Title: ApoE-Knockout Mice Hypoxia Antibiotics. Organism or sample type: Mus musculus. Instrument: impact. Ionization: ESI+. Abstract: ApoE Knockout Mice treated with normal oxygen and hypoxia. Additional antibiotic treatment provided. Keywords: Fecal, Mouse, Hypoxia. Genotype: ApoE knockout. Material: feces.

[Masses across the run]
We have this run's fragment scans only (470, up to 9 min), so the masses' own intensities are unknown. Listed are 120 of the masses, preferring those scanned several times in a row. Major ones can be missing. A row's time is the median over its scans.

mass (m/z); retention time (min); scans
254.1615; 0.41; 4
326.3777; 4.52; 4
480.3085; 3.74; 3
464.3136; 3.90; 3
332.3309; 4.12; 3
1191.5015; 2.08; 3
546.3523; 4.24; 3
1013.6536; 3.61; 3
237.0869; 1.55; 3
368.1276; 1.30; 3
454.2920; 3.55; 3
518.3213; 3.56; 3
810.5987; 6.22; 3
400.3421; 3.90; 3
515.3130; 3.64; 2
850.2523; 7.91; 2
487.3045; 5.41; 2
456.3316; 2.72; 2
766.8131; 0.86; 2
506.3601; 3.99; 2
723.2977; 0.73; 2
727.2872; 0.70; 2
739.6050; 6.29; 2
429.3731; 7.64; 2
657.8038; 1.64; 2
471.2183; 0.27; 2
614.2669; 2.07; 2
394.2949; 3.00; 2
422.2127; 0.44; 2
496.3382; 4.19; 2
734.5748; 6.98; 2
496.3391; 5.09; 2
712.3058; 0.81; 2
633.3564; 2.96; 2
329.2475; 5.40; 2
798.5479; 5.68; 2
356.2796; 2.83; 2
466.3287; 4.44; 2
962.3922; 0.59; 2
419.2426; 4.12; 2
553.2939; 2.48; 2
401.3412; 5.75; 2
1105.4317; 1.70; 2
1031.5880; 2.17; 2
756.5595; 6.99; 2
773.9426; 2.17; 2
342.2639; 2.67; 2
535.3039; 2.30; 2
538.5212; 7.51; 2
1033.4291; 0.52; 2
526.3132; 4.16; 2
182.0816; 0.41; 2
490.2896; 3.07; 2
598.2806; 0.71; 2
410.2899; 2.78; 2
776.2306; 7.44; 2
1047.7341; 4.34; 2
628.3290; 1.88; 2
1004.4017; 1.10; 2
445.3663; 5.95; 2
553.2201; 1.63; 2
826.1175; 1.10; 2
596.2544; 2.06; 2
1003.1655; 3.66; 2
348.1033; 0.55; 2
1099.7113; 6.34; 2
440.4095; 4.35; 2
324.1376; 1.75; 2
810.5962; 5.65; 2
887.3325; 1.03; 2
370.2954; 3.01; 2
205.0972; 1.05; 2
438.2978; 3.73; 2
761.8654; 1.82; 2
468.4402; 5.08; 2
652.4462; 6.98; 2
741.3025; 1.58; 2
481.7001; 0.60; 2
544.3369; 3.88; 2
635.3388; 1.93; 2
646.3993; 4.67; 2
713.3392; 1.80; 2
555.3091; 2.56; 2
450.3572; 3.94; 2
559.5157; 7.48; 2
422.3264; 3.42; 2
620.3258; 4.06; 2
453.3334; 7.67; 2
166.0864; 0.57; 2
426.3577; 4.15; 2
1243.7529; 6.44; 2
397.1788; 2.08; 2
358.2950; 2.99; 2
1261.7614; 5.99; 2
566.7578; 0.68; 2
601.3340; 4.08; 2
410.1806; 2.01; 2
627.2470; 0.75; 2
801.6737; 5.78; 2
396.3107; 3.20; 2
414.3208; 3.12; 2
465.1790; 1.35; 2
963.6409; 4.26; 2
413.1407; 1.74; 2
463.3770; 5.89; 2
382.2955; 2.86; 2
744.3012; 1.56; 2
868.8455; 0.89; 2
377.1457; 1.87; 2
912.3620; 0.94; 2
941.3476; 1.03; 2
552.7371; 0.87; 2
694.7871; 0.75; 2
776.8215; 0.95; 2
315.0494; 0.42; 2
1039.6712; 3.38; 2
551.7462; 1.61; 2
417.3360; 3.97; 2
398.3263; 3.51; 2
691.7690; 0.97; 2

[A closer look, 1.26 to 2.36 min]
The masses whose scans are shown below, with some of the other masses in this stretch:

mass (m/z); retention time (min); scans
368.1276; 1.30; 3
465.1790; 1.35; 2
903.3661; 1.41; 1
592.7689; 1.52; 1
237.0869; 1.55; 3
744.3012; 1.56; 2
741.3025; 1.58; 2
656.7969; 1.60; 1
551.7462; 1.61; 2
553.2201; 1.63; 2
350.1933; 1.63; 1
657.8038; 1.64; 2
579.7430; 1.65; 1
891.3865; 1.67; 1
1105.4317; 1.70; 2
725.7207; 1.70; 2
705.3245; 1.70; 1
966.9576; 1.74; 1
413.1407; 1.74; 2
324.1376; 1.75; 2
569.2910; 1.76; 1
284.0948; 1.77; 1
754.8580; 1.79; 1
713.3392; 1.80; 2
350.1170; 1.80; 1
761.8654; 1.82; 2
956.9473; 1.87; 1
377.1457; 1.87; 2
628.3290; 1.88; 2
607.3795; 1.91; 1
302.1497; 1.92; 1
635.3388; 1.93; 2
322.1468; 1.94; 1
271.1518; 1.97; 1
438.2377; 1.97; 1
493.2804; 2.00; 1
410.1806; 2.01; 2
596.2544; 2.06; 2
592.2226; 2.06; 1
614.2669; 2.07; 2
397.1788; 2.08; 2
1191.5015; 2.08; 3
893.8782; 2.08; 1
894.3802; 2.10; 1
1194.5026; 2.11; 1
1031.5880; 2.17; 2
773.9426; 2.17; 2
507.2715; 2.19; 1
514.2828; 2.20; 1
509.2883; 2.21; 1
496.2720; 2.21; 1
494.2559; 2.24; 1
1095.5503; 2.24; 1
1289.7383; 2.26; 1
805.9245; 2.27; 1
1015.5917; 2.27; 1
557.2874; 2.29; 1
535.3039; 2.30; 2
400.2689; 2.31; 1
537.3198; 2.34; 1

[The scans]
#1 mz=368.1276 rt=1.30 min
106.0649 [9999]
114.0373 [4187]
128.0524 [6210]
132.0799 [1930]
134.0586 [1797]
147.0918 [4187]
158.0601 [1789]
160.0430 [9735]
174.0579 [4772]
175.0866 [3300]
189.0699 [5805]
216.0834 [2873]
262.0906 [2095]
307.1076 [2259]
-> Ion C16H22N3O5S+, likely [M+H]+ of C16H21N3O5S; structure open. Estimated probability 0.96.
Candidates for C16H21N3O5S [M+H]+, with the chance of each:
- 0.48 CC1(C)SC(C(NC(=O)C(N)c2ccccc2)C(=O)O)NC1C(=O)O
- 0.52 something else
Fragment ions:
- 262.0906 = C14H16NO2S+ (loss of C2H6N2O3)
- 216.0834 = C13H14NS+ (loss of C3H8N2O5)
- 175.0866 = C10H11N2O+ (loss of C6H11NO4S)
- 174.0579 = C7H12NO2S+ (loss of C9H10N2O3)
- 160.0430 = C6H10NO2S+
- 158.0601 = C10H8NO+
- 147.0918 = C9H11N2+
- 132.0799 = C9H10N+
- 128.0524 = C6H10NS+
- 114.0373 = C5H8NS+
- 106.0649 = C7H8N+

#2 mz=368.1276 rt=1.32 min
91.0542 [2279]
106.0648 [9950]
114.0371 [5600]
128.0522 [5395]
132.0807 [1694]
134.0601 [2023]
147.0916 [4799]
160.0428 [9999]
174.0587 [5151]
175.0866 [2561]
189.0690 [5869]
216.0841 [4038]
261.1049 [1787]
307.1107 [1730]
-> Ion C16H22N3O5S+, likely [M+H]+ of C16H21N3O5S; structure open. Estimated probability 0.96.
Candidates for C16H21N3O5S [M+H]+, with the chance of each:
- 0.48 CC1(C)SC(C(NC(=O)C(N)c2ccccc2)C(=O)O)NC1C(=O)O
- 0.52 something else
Fragment ions:
- 307.1107 = C15H19N2O3S+ (loss of CH3NO2)
- 261.1049 = C14H17N2OS+ (loss of C2H5NO4)
- 216.0841 = C13H14NS+ (loss of C3H8N2O5)
- 175.0866 = C10H11N2O+ (loss of C6H11NO4S)
- 174.0587 = C7H12NO2S+ (loss of C9H10N2O3)
- 160.0428 = C6H10NO2S+
- 147.0916 = C9H11N2+
- 134.0601 = C8H8NO+
- 132.0807 = C9H10N+
- 128.0522 = C6H10NS+
- 114.0371 = C5H8NS+
- 106.0648 = C7H8N+
- 91.0542 = C7H7+

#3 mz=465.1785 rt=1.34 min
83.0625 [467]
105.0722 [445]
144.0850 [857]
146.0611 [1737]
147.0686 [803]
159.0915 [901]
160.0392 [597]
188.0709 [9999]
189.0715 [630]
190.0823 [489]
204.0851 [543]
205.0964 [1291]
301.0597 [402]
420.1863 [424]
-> Tentative composition C21H29N4O6S+. Estimated probability 0.61.
Candidates for C21H28N4O6S [M+H]+, with the chance of each:
- 0.15 CSCCC(NC(=O)C(N)CCC(=O)O)C(=O)NC(Cc1c[nH]c2ccccc12)C(=O)O
- 0.10 CSCCC(N)C(=O)NC(CCC(=O)O)C(=O)NC(Cc1c[nH]c2ccccc12)C(=O)O
- 0.75 something else
Fragment ions:
- 301.0597 = C10H13N4O5S+ (loss of C11H16O)
- 205.0964 = C11H13N2O2+
- 190.0823 = C6H12N3O4+
- 188.0709 = C11H10NO2+
- 160.0392 = C9H6NO2+
- 159.0915 = C10H11N2+
- 105.0722 = C5H13S+

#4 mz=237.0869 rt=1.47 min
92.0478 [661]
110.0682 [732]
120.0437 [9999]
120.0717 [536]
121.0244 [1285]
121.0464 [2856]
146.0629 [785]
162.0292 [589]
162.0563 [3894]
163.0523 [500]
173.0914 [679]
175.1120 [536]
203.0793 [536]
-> [M+H]+ of C11H12N2O4; best candidate, uncertain: 2-[(4-acetamidobenzoyl)amino]acetic acid, CC(=O)Nc1ccc(C(=O)NCC(=O)O)cc1. Estimated probability 0.68. Class: Benzene and substituted derivatives. A better scan would help confirm this.
Candidates for C11H12N2O4 [M+H]+, with the chance of each:
- 0.68 2-[(4-acetamidobenzoyl)amino]acetic acid, CC(=O)Nc1ccc(C(=O)NCC(=O)O)cc1
- 0.32 something else
Fragment ions:
- 121.0244 = C2H5N2O4+ (loss of C9H8)
- 120.0437 = C7H6NO+ (loss of C4H7NO3)

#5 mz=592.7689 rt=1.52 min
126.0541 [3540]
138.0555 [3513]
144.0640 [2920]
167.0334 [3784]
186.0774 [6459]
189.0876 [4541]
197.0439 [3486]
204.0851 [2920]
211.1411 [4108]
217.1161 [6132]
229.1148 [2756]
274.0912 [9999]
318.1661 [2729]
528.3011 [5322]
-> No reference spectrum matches. Formula: undetermined. By mass alone: 138.0555 C7H8NO2+.

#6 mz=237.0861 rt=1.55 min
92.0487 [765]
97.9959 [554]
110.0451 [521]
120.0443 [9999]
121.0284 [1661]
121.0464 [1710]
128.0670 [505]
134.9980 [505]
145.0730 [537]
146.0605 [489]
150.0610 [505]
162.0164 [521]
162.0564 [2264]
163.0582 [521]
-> Likely 2-[(4-acetamidobenzoyl)amino]acetic acid, CC(=O)Nc1ccc(C(=O)NCC(=O)O)cc1 (C11H12N2O4, [M+H]+). Estimated probability 0.73. Class: Benzene and substituted derivatives.
Candidates for C11H12N2O4 [M+H]+, with the chance of each:
- 0.73 2-[(4-acetamidobenzoyl)amino]acetic acid, CC(=O)Nc1ccc(C(=O)NCC(=O)O)cc1
- 0.27 something else
Fragment ions:
- 146.0605 = C9H8NO+ (loss of C2H5NO3)
- 121.0284 = C7H5O2+ (loss of C4H8N2O2)
- 120.0443 = C7H6NO+ (loss of C4H7NO3)
- 110.0451 = C2H8NO4+ (loss of C9H5N)
- 92.0487 = C6H6N+ (loss of C5H7NO4)

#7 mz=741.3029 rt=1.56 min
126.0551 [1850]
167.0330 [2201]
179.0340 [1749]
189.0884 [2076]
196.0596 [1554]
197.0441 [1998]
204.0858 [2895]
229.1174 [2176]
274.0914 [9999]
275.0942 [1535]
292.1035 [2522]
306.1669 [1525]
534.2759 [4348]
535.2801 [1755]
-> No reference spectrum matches. Formula: undetermined. By mass alone: 126.0551 C6H8NO2+.

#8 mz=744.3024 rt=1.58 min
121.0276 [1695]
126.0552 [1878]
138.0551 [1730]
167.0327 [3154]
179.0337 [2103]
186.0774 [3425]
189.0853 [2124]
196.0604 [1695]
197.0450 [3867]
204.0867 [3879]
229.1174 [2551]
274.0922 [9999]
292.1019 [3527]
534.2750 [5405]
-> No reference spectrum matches. Formula: undetermined. By mass alone: 138.0551 C7H8NO2+, 126.0552 C6H8NO2+.

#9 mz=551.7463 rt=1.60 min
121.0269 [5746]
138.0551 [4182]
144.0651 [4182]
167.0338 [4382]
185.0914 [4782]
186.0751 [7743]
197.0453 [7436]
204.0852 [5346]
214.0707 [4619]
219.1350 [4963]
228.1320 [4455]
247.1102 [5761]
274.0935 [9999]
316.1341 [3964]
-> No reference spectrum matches. Formula: undetermined. By mass alone: 144.0651 C6H10NO3+, 138.0551 C7H8NO2+.

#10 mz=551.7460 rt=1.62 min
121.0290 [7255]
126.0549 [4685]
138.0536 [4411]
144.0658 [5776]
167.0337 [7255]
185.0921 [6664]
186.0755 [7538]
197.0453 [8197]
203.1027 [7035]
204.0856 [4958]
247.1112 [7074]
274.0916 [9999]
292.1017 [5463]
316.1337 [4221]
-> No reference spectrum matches. Formula: undetermined. By mass alone: 144.0658 C6H10NO3+.

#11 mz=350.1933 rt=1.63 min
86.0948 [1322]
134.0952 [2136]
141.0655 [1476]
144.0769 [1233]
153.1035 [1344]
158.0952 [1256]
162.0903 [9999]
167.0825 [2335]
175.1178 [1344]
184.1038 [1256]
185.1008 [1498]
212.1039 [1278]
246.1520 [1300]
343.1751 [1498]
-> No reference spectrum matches. Formula: undetermined. By mass alone: 141.0655 C6H9N2O2+.

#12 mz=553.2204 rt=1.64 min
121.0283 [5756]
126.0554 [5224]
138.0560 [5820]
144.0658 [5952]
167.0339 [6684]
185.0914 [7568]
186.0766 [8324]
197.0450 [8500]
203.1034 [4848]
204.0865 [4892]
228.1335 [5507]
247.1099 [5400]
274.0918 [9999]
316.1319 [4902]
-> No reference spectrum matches. Formula: undetermined. By mass alone: 144.0658 C6H10NO3+, 126.0554 C6H8NO2+.

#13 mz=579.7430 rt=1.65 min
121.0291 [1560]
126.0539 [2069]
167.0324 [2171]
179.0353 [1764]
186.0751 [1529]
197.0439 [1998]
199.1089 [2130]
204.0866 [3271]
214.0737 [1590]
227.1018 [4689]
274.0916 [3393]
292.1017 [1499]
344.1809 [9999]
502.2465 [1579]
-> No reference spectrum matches. Formula: undetermined.

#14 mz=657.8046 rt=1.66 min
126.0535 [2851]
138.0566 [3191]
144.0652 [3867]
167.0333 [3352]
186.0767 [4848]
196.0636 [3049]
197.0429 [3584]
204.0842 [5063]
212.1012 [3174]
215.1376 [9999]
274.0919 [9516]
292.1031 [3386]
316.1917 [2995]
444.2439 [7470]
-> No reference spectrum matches. Formula: undetermined. By mass alone: 144.0652 C6H10NO3+.

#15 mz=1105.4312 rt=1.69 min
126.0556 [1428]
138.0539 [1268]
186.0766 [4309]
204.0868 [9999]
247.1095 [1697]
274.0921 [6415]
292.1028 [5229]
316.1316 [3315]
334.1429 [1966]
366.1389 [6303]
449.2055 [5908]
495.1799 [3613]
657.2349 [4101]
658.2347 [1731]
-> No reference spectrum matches. Formula: undetermined. By mass alone: 126.0556 C6H8NO2+.

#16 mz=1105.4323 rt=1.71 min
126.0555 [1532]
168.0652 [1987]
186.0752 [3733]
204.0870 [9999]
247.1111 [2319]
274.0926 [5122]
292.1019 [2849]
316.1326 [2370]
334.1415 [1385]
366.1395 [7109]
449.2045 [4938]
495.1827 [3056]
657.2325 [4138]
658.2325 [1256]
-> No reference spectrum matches. Formula: undetermined. By mass alone: 126.0555 C6H8NO2+.

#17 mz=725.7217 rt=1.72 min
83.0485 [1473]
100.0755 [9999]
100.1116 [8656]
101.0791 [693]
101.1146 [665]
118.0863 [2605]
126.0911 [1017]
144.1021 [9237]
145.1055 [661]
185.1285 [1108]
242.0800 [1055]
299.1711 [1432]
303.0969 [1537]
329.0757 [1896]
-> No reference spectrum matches. Formula: undetermined. By mass alone: 144.1021 C7H14NO2+, 118.0863 C5H12NO2+, 100.1116 C6H14N+.

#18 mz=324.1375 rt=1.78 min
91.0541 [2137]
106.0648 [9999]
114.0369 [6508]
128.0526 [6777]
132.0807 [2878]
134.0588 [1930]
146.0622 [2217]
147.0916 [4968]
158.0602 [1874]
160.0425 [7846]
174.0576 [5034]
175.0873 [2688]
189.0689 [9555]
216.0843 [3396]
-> Composition C15H22N3O3S+; not identified further. Estimated probability 0.93.
Fragment ions:
- 216.0843 = C13H14NS+ (loss of C2H8N2O3)
- 189.0689 = C7H13N2O2S+ (loss of C8H9NO)
- 175.0873 = C10H11N2O+ (loss of C5H11NO2S)
- 174.0576 = C7H12NO2S+ (loss of C8H10N2O)
- 160.0425 = C6H10NO2S+ (loss of C9H12N2O)
- 158.0602 = C10H8NO+ (loss of C5H14N2O2S)
- 147.0916 = C9H11N2+ (loss of C6H11NO3S)
- 132.0807 = C9H10N+ (loss of C6H12N2O3S)
- 128.0526 = C6H10NS+ (loss of C9H12N2O3)
- 114.0369 = C5H8NS+
- 106.0648 = C7H8N+
- 91.0541 = C7H7+

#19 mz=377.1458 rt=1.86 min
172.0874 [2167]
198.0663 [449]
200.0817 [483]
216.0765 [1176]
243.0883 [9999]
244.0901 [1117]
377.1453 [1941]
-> Riboflavin, C17H20N4O6, [M+H]+, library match (level 2). SMILES Cc1cc2nc3c(=O)[nH]c(=O)nc-3n(CC(O)C(O)C(O)CO)c2cc1C.
Fragment ions:
- 377.1453 = C17H21N4O6+ precursor
- 243.0883 = C12H11N4O2+ from *n1c2nc(=O)[nH]c(=O)c-2nc2cc(C)c(C)cc21
- 200.0817 = C11H10N3O+ (loss of C6H11NO5)
- 198.0663 = C11H8N3O+ (loss of C6H13NO5)
- 172.0874 = C10H10N3+

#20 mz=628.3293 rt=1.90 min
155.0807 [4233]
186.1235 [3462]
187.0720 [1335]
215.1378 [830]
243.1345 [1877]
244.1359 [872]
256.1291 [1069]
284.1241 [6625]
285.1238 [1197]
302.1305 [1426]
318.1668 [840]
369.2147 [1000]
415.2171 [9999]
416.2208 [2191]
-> Ion C27H46N7O10+, likely [M+H]+ of C27H45N7O10; structure open. Estimated probability 0.96.
Candidates for C27H45N7O10 [M+H]+, with the chance of each:
- 0.08 CCC(C)C(NC(=O)C(CCC(=O)O)NC(=O)CNC(=O)C1CCCN1C(=O)C(NC(=O)C(N)CC(N)=O)C(C)C)C(=O)O (in silico)
- 0.03 CC(C)CC(NC(=O)C(CCC(=O)O)NC(=O)CNC(=O)C1CCCN1C(=O)C(NC(=O)C(N)CC(N)=O)C(C)C)C(=O)O (in silico)
- 0.89 something else
Fragment ions:
- 415.2171 = C18H31N4O7+
- 302.1305 = C7H20N5O8+
- 285.1238 = C16H17N2O3+
- 215.1378 = C10H19N2O3+
- 186.1235 = C8H16N3O2+
- 155.0807 = C7H11N2O2+

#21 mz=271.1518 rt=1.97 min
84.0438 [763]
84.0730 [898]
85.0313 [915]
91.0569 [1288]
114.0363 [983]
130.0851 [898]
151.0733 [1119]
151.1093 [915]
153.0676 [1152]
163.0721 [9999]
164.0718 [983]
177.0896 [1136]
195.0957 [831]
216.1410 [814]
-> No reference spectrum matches. Formula: undetermined. By mass alone: 84.0438 C4H6NO+.

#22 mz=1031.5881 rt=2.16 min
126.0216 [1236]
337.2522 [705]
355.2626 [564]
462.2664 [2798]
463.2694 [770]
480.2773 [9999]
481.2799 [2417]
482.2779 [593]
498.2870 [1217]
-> Composition C52H91N2O14S2+; not identified further. Estimated probability 1.00.
Fragment ions:
- 355.2626 = C24H35O2+
- 126.0216 = C2H8NO3S+

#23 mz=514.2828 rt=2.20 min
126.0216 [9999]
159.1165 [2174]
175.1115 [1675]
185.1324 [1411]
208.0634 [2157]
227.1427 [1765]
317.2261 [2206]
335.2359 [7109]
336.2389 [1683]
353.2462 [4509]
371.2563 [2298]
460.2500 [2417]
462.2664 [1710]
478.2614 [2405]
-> [M+H]+ of C26H43NO7S; best candidate, uncertain: 7-oxo-taurodeoxycholate, CC(CCC(=O)NCCS(=O)(=O)O)C1CCC2C3C(=O)CC4CC(O)CCC4(C)C3CC(O)C12C. Estimated probability 0.67.
Candidates for C26H43NO7S [M+H]+, with the chance of each:
- 0.67 7-oxo-taurodeoxycholate, CC(CCC(=O)NCCS(=O)(=O)O)C1CCC2C3C(=O)CC4CC(O)CCC4(C)C3CC(O)C12C
- 0.33 something else
Fragment ions:
- 478.2614 = C26H40NO5S+ (loss of 2 H2O)
- 460.2500 = C26H38NO4S+ (loss of 3 H2O)
- 371.2563 = C24H35O3+
- 353.2462 = C24H33O2+
- 335.2359 = C24H31O+
- 317.2261 = C24H29+
- 227.1427 = C16H19O+
- 208.0634 = C7H14NO4S+
- 185.1324 = C14H17+
- 175.1115 = C12H15O+
- 159.1165 = C12H15+
- 126.0216 = C2H8NO3S+

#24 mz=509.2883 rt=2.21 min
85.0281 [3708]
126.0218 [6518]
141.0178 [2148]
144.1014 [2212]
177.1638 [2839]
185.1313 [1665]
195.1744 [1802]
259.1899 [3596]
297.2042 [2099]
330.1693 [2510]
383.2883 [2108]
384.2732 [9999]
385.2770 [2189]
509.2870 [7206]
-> Ion C23H45N2O8S+, likely [M+H]+ of C23H44N2O8S; structure open. Estimated probability 0.87.
Candidates for C23H44N2O8S [M+H]+, with the chance of each:
- 0.22 C[N+](C)(C)CC(CC(=O)[O-])OC(=O)CCCCCCCCCCCCC(=O)NCCS(=O)(=O)O (in silico)
- 0.78 something else
Fragment ions:
- 509.2870 = C23H45N2O8S+ precursor
- 384.2732 = C21H38NO5+ (loss of C2H7NO3S)
- 383.2883 = C21H39N2O4+ (loss of C2H6O4S)
- 297.2042 = C17H29O4+
- 259.1899 = C14H27O4+
- 195.1744 = C13H23O+
- 185.1313 = C14H17+
- 177.1638 = C13H21+
- 144.1014 = C7H14NO2+
- 141.0178 = C6H5O4+
- 126.0218 = C2H8NO3S+
- 85.0281 = C4H5O2+

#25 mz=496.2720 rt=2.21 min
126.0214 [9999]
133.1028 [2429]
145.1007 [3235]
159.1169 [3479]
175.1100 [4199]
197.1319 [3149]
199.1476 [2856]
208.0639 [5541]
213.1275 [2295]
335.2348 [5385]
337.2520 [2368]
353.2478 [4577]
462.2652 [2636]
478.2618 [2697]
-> Appears at about the same time as scan 23, and together they fit one molecule, C26H43NO7S, as [M+H]+ there and [M+H-H2O]+ here. The ion is then C26H42NO6S+.
Fragment ions:
- 478.2618 = C26H40NO5S+ (loss of H2O)
- 353.2478 = C24H33O2+
- 337.2520 = C24H33O+
- 335.2348 = C24H31O+
- 208.0639 = C7H14NO4S+
- 199.1476 = C15H19+
- 197.1319 = C15H17+
- 159.1169 = C12H15+
- 145.1007 = C11H13+
- 126.0214 = C2H8NO3S+

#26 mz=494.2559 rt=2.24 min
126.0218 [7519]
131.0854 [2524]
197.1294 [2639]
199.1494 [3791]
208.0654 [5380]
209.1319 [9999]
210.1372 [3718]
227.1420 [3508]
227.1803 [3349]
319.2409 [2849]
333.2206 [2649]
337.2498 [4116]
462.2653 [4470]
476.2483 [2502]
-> Tentative composition C26H40NO6S+. Estimated probability 0.71. Class: Steroids and steroid derivatives.
Fragment ions:
- 476.2483 = C26H38NO5S+ (loss of H2O)
- 333.2206 = C24H29O+
- 319.2409 = C24H31+
- 227.1803 = C17H23+
- 227.1420 = C16H19O+
- 209.1319 = C16H17+
- 131.0854 = C10H11+
- 126.0218 = C2H8NO3S+

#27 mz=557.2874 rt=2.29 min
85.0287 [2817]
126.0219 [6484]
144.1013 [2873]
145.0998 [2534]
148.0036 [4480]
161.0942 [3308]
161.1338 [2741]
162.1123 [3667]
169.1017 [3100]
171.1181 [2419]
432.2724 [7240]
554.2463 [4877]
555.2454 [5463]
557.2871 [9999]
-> Tentative composition C25H46N2NaO8S+. Another ion of the same compound would help confirm this. Estimated probability 0.72.
Fragment ions:
- 557.2871 = C25H46N2NaO8S+ precursor
- 162.1123 = C7H16NO3+
- 161.0942 = C9H14NaO+
- 144.1013 = C7H14NO2+
- 126.0219 = C2H8NO3S+
- 85.0287 = C4H5O2+

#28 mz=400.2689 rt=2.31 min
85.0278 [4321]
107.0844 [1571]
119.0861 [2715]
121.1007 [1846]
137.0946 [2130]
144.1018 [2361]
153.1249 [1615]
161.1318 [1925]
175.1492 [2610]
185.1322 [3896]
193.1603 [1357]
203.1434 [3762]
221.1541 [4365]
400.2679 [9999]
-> [M+H]+ of CAR 14:2;O2, C21H37NO6 (rule-based lipid annotation).
Fragment ions:
- 400.2679 = C21H38NO6+ precursor
- 221.1541 = C14H21O2+ (loss of C7H17NO4)
- 203.1434 = C14H19O+
- 185.1322 = C14H17+
- 161.1318 = C12H17+
- 144.1018 = C7H14NO2+
- 121.1007 = C9H13+
- 119.0861 = C9H11+
- 107.0844 = C8H11+
- 85.0278 = C4H5O2+

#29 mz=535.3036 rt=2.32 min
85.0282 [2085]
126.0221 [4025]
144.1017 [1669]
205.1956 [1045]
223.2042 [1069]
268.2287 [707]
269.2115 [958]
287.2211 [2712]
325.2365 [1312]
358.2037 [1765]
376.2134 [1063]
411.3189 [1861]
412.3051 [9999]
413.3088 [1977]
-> Tentative composition C25H47N2O8S+. A better scan would help confirm this. Estimated probability 0.73.
Candidates for C25H46N2O8S [M+H]+, with the chance of each:
- 0.13 C[N+](C)(C)CC(CC(=O)[O-])OC(=O)CCCCCCCC=CCCCCCC(=O)NCCS(=O)(=O)O (in silico)
- 0.87 something else
Fragment ions:
- 412.3051 = C23H42NO5+ (loss of C2H5NO3S)
- 411.3189 = C23H43N2O4+ (loss of C2H4O4S)
- 376.2134 = C18H34NO5S+ (loss of C7H13NO3)
- 358.2037 = C18H32NO4S+ (loss of C7H15NO4)
- 325.2365 = C19H33O4+
- 287.2211 = C16H31O4+
- 269.2115 = C16H29O3+
- 223.2042 = C15H27O+
- 205.1956 = C15H25+
- 144.1017 = C7H14NO2+
- 126.0221 = C2H8NO3S+
- 85.0282 = C4H5O2+

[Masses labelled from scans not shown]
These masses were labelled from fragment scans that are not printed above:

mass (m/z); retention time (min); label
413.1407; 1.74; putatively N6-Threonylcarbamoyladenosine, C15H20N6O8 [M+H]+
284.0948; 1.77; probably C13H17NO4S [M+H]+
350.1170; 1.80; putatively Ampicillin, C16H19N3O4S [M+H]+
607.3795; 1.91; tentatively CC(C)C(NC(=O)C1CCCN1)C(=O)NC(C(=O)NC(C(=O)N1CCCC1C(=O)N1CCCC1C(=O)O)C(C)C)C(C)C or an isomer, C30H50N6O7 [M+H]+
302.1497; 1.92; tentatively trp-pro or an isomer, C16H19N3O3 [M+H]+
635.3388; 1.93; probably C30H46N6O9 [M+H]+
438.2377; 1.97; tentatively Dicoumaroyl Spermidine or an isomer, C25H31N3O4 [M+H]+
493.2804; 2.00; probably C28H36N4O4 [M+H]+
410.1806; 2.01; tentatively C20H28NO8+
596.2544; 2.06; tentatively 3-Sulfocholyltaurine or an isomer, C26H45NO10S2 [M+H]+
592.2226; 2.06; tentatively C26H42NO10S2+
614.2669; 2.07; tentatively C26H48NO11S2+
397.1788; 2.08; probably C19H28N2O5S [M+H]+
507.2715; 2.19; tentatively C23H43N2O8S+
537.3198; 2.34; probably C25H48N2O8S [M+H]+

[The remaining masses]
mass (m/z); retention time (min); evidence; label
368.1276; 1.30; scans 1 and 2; probably C16H21N3O5S [M+H]+
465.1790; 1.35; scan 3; tentatively C21H29N4O6S+
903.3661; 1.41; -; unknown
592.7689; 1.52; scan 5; unknown
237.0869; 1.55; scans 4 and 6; likely 2-[(4-acetamidobenzoyl)amino]acetic acid, C11H12N2O4 [M+H]+
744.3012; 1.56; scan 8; unknown
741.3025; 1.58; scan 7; unknown
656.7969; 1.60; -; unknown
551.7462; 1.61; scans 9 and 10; unknown
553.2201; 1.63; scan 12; unknown
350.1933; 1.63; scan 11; unknown
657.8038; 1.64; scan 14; unknown
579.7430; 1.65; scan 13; unknown
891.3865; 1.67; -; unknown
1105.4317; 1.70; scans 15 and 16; unknown
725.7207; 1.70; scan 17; unknown
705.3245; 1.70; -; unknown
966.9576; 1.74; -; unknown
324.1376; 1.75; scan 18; C15H22N3O3S+
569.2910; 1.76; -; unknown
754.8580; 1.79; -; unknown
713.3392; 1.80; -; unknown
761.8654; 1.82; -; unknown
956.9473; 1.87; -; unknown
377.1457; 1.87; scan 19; putatively Riboflavin, C17H20N4O6 [M+H]+
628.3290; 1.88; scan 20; probably C27H45N7O10 [M+H]+
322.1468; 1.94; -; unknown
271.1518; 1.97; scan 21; unknown
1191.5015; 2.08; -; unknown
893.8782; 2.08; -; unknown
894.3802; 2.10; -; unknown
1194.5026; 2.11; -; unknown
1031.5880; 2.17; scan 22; C52H91N2O14S2+
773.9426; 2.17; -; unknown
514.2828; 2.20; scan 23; tentatively 7-oxo-taurodeoxycholate, C26H43NO7S [M+H]+
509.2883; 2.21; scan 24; probably C23H44N2O8S [M+H]+
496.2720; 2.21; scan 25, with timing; probably [M+H-H2O]+ of the molecule that gives 514.2828 (tentatively 7-oxo-taurodeoxycholate)
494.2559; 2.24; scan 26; tentatively C26H40NO6S+
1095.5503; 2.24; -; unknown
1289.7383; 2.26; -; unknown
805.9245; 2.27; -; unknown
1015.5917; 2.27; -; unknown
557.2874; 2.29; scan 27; tentatively C25H46N2NaO8S+
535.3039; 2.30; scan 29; tentatively C25H47N2O8S+
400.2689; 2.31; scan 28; CAR 14:2;O2, C21H37NO6 [M+H]+

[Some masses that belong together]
- At 2.20 min, 2 masses probably come from one molecule, tentatively 7-oxo-taurodeoxycholate (C26H43NO7S): 514.2828 [M+H]+ and 496.2720 [M+H-H2O]+.